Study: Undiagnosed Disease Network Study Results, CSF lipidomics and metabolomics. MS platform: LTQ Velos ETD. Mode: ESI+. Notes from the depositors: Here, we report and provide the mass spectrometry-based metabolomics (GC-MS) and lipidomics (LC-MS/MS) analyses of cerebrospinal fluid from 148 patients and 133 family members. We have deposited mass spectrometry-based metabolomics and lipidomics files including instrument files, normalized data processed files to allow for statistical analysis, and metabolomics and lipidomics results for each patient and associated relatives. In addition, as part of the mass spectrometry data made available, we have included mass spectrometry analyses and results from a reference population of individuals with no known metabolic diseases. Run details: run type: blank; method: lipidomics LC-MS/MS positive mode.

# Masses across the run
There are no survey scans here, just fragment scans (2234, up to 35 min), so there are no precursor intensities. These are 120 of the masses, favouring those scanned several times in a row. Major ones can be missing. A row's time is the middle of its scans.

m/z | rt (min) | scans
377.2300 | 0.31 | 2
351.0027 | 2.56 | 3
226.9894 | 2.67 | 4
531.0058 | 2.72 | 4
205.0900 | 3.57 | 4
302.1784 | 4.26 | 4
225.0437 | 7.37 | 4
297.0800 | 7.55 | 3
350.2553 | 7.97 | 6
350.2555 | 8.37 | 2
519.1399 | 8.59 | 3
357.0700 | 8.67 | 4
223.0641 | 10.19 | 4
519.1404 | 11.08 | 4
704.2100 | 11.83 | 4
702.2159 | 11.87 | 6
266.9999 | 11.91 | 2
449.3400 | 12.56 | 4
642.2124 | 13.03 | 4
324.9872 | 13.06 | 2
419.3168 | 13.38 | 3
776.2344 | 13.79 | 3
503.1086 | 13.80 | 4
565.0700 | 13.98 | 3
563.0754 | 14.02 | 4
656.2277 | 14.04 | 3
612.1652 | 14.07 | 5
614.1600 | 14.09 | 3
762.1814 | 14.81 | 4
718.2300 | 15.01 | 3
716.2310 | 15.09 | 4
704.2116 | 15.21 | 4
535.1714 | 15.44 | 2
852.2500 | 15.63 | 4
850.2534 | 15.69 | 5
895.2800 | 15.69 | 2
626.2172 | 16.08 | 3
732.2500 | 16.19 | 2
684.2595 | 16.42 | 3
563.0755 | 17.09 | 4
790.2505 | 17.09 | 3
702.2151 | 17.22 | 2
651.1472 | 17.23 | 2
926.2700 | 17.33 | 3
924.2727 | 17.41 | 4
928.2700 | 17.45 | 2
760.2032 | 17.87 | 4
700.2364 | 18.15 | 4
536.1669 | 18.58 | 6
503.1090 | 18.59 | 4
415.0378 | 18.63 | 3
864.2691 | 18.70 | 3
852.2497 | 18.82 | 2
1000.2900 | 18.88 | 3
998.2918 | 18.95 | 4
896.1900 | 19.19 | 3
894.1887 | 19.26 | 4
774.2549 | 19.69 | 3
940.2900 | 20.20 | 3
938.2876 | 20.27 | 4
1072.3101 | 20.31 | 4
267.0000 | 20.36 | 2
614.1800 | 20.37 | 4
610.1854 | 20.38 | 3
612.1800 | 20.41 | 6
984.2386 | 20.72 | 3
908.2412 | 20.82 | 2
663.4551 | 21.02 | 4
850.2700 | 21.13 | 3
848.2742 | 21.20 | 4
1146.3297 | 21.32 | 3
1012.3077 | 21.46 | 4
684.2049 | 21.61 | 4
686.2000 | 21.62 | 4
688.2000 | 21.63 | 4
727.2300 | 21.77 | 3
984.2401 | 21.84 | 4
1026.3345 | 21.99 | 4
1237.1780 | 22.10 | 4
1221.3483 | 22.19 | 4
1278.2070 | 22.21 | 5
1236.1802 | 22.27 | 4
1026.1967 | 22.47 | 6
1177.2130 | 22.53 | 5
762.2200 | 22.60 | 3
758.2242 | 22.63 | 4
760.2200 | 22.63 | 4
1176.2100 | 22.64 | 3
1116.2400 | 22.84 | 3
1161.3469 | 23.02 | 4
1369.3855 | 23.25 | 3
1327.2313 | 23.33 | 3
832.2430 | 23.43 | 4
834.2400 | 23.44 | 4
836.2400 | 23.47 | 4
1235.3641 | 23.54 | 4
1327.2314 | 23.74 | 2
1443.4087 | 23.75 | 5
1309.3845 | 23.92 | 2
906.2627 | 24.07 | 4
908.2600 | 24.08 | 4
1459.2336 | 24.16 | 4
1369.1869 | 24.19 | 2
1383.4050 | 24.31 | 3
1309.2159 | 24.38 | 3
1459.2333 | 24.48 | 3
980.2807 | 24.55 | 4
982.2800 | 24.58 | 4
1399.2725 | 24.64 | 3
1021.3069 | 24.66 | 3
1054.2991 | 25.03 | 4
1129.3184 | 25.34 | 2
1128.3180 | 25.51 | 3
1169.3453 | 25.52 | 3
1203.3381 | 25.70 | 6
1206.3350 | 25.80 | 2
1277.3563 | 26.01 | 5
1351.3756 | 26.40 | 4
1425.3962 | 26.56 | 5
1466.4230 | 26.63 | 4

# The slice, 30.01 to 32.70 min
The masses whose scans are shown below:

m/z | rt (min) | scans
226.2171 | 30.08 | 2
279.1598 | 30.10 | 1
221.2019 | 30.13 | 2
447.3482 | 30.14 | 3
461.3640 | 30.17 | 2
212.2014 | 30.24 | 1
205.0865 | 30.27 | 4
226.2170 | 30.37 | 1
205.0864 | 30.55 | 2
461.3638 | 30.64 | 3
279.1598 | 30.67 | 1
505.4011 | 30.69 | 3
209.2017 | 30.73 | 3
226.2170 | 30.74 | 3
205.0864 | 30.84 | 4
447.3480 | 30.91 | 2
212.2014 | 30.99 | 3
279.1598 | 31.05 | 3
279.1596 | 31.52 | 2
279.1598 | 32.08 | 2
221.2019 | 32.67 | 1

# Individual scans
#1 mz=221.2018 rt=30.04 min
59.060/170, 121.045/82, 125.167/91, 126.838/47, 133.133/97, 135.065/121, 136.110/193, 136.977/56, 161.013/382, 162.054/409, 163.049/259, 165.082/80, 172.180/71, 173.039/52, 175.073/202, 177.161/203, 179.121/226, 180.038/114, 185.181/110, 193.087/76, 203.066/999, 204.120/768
Precursor loses 2 H2O to 185.181. Fragments with one fitting formula: 59.060 C2H7N2+.

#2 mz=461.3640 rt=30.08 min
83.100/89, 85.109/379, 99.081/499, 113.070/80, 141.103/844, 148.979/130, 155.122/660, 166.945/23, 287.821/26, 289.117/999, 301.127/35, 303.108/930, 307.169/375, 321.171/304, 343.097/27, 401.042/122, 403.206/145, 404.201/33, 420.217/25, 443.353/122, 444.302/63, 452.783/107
Ion formula probably C29H49O4+. Another ion of the same compound would help confirm this. Much of the strong signal is not assigned to this ion.

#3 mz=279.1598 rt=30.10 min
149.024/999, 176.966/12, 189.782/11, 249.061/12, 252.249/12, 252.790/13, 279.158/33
C16H23O4+; most likely C16H22O4 as [M+H]+. No structure assigned. Class: Benzene and substituted derivatives.
Peak formulas, by exact mass: m/z 149.024 C8H5O3+; m/z 279.158 C16H23O4+ (precursor)
Possible structures for C16H22O4 [M+H]+ (probability): Dibutyl phthalate, CCCCOC(=O)c1ccccc1C(=O)OCCCC: 0.15; Diisobutyl phthalate, CC(C)COC(=O)c1ccccc1C(=O)OCC(C)C: 0.06; Octyl hydrogen phthalate, CCCCCCCCOC(=O)c1ccccc1C(=O)O: 0.06; something else: 0.73

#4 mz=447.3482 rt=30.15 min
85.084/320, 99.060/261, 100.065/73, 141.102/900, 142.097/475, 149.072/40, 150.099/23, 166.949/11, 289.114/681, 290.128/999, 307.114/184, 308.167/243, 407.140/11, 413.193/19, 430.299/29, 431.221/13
Ion formula probably C28H47O4+. A better scan would help confirm this. Much of the strong signal is not assigned to this ion.

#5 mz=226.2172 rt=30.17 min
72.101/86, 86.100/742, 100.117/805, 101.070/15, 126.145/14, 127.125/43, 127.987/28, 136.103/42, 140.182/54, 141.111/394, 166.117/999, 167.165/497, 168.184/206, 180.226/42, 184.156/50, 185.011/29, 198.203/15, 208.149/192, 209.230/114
Ion formula probably C14H28NO+. A better scan would help confirm this. Much of the strong signal is not assigned to this ion.

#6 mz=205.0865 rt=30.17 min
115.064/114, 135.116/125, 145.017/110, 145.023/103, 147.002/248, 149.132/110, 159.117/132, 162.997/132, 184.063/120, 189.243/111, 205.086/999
Composition C12H13O3+; not identified further. A better scan would help confirm this.

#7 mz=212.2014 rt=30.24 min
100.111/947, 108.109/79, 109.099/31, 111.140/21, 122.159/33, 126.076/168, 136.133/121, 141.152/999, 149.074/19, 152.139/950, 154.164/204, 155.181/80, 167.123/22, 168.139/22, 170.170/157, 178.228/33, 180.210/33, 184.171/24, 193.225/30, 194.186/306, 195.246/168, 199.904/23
Ion formula probably C13H26NO+.

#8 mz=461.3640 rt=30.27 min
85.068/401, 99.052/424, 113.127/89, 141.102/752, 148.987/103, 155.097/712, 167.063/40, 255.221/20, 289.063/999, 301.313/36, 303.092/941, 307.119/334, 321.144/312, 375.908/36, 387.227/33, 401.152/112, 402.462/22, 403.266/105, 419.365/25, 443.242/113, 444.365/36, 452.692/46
Ion formula probably C29H49O4+. Another ion of the same compound would help confirm this. Much of the strong signal is not assigned to this ion.

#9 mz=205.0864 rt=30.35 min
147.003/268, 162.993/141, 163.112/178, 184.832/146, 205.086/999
Composition C12H13O3+; not identified further. A better scan would help confirm this.

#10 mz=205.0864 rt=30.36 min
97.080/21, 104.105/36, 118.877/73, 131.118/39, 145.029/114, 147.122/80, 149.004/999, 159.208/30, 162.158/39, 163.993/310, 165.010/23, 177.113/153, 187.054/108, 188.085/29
Ion formula probably C12H13O3+. A better scan would help confirm this. Much of the strong signal is not assigned to this ion.

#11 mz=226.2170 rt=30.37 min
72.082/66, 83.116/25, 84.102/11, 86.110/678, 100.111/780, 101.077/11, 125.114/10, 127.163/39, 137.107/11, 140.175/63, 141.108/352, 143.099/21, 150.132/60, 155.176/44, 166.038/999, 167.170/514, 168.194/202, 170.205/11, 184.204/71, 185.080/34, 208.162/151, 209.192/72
Ion formula probably C14H28NO+. A better scan would help confirm this.

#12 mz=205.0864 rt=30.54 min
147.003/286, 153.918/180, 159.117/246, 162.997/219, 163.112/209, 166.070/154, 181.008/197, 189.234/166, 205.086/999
Ion formula probably C12H13O3+. A better scan would help confirm this.

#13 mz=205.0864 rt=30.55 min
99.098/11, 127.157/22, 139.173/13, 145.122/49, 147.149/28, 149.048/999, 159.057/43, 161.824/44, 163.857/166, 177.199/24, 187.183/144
Ion formula probably C12H13O3+. A better scan would help confirm this. Much of the strong signal is not assigned to this ion.

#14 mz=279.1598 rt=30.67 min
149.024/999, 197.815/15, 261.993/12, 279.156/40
C16H23O4+; most likely C16H22O4 as [M+H]+. No structure assigned.
Peak formulas, by exact mass: m/z 149.024 C8H5O3+; m/z 279.156 C16H23O4+ (precursor)
Possible structures for C16H22O4 [M+H]+ (probability): Dibutyl phthalate, CCCCOC(=O)c1ccccc1C(=O)OCCCC: 0.26; Diisobutyl phthalate, CC(C)COC(=O)c1ccccc1C(=O)OCC(C)C: 0.05; Octyl hydrogen phthalate, CCCCCCCCOC(=O)c1ccccc1C(=O)O: 0.05; something else: 0.64

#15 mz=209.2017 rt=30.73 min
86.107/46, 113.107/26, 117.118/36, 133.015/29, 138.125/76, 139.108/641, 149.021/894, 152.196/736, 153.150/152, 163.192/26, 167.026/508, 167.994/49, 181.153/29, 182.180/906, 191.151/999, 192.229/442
Composition C13H25N2+; not identified further. A better scan would help confirm this.

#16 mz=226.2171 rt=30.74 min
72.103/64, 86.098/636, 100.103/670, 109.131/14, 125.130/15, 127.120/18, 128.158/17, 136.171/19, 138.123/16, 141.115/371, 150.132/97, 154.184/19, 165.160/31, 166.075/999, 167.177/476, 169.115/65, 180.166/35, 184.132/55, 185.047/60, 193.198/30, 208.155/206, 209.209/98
Ion formula probably C14H28NO+. A better scan would help confirm this.

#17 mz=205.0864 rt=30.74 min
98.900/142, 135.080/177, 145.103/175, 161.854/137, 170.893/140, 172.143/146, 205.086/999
Composition C12H13O3+; not identified further. A better scan would help confirm this.

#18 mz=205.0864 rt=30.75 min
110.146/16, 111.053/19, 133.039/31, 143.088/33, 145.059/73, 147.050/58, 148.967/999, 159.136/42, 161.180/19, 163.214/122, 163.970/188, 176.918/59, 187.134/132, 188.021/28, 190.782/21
Composition C12H13O3+; not identified further. A better scan would help confirm this. Much of the strong signal is not assigned to this ion.

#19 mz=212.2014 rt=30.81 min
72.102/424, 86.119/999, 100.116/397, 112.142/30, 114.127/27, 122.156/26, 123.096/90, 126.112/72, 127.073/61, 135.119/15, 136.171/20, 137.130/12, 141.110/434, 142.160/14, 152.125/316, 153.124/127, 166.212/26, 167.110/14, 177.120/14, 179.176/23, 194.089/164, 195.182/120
Ion formula probably C13H26NO+. A better scan would help confirm this. Much of the strong signal is not assigned to this ion.

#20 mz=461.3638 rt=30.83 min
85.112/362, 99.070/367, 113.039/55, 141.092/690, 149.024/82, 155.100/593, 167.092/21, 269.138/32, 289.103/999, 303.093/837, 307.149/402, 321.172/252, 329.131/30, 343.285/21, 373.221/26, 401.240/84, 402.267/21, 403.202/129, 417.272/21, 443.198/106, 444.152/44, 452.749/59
Ion formula probably C29H49O4+. Another ion of the same compound would help confirm this. Much of the strong signal is not assigned to this ion.

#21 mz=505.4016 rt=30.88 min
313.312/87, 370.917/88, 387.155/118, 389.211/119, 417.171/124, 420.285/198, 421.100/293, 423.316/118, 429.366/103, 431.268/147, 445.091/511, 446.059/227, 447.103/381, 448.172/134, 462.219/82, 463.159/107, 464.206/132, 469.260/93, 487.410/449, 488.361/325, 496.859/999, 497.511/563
Ion formula probably C30H53N2O4+. A better scan would help confirm this.

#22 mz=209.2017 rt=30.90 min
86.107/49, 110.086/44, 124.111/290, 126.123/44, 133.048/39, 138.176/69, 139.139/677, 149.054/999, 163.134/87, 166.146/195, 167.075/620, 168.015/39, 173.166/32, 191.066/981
Composition C13H25N2+; not identified further. A better scan would help confirm this.

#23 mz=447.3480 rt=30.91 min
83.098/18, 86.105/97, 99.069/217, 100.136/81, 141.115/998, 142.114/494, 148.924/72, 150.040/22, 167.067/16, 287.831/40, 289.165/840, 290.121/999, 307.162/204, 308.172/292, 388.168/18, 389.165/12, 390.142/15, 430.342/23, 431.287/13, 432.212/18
Ion formula probably C28H47O4+. A better scan would help confirm this. Much of the strong signal is not assigned to this ion.

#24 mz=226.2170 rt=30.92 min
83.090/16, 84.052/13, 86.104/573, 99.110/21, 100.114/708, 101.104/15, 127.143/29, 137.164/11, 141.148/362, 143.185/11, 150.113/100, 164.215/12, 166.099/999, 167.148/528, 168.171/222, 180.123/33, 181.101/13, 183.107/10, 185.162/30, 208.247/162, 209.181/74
Ion formula probably C14H28NO+. A better scan would help confirm this. Much of the strong signal is not assigned to this ion.

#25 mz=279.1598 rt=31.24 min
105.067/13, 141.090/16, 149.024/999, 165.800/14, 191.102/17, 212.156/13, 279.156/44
C16H23O4+; most likely C16H22O4 as [M+H]+. No structure assigned.
Peak formulas, by exact mass: m/z 149.024 C8H5O3+; m/z 279.156 C16H23O4+ (precursor)
Possible structures for C16H22O4 [M+H]+ (probability): Diisobutyl phthalate, CC(C)COC(=O)c1ccccc1C(=O)OCC(C)C: 0.26; Dibutyl phthalate, CCCCOC(=O)c1ccccc1C(=O)OCCCC: 0.06; Octyl hydrogen phthalate, CCCCCCCCOC(=O)c1ccccc1C(=O)O: 0.04; something else: 0.64

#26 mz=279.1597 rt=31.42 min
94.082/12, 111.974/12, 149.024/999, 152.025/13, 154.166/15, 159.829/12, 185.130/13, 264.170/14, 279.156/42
C16H23O4+; most likely C16H22O4 as [M+H]+. No structure assigned. Class: Benzene and substituted derivatives.
Peak formulas, by exact mass: m/z 149.024 C8H5O3+
Possible structures for C16H22O4 [M+H]+ (probability): Diisobutyl phthalate, CC(C)COC(=O)c1ccccc1C(=O)OCC(C)C: 0.19; Octyl hydrogen phthalate, CCCCCCCCOC(=O)c1ccccc1C(=O)O: 0.06; Dibutyl phthalate, CCCCOC(=O)c1ccccc1C(=O)OCCCC: 0.06; something else: 0.69

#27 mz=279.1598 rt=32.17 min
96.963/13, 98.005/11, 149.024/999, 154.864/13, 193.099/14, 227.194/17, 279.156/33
C16H23O4+; most likely C16H22O4 as [M+H]+. No structure assigned.
Peak formulas, by exact mass: m/z 149.024 C8H5O3+
Possible structures for C16H22O4 [M+H]+ (probability): Octyl hydrogen phthalate, CCCCCCCCOC(=O)c1ccccc1C(=O)O: 0.15; Diisobutyl phthalate, CC(C)COC(=O)c1ccccc1C(=O)OCC(C)C: 0.06; Dibutyl phthalate, CCCCOC(=O)c1ccccc1C(=O)OCCCC: 0.06; something else: 0.73

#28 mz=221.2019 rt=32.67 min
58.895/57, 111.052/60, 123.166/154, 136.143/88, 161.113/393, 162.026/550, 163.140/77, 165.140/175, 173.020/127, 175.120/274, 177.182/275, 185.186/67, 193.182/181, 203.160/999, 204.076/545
Precursor loses C4H8 to 165.140. Fragments with one fitting formula: 165.140 C10H17N2+.

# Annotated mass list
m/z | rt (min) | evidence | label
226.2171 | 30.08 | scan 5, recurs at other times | tentatively C14H28NO+ (the spectrum may be mixed) (perhaps background, or a peak's tail)
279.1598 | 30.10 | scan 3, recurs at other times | probably C16H22O4 [M+H]+ (perhaps background, or a peak's tail)
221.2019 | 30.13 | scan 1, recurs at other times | unknown (perhaps background, or a peak's tail)
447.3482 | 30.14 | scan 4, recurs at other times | tentatively C28H47O4+ (the spectrum may be mixed) (perhaps background, or a peak's tail)
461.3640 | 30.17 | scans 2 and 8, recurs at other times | tentatively C29H49O4+ (the spectrum may be mixed) (perhaps background, or a peak's tail)
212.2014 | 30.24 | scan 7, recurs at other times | tentatively C13H26NO+ (perhaps background, or a peak's tail)
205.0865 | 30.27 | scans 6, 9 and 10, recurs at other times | probably C12H13O3+ (perhaps background, or a peak's tail)
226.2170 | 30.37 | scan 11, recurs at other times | tentatively C14H28NO+ (perhaps background, or a peak's tail)
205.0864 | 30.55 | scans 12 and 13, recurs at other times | tentatively C12H13O3+ (perhaps background, or a peak's tail)
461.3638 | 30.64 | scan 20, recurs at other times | tentatively C29H49O4+ (the spectrum may be mixed) (perhaps background, or a peak's tail)
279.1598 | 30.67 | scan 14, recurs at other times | probably C16H22O4 [M+H]+ (perhaps background, or a peak's tail)
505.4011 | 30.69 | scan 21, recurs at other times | tentatively C30H53N2O4+ (perhaps background, or a peak's tail)
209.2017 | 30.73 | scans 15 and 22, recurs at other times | probably C13H25N2+ (perhaps background, or a peak's tail)
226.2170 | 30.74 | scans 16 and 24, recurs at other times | tentatively C14H28NO+ (perhaps background, or a peak's tail)
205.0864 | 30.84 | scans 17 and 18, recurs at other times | probably C12H13O3+ (perhaps background, or a peak's tail)
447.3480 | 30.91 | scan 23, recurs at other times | tentatively C28H47O4+ (the spectrum may be mixed) (perhaps background, or a peak's tail)
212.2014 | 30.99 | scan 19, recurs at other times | tentatively C13H26NO+ (the spectrum may be mixed) (perhaps background, or a peak's tail)
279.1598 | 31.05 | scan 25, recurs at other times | probably C16H22O4 [M+H]+ (perhaps background, or a peak's tail)
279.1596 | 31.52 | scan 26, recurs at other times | probably C16H22O4 [M+H]+ (perhaps background, or a peak's tail)
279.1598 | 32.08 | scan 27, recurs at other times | probably C16H22O4 [M+H]+ (perhaps background, or a peak's tail)
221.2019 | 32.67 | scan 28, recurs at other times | unknown (perhaps background, or a peak's tail)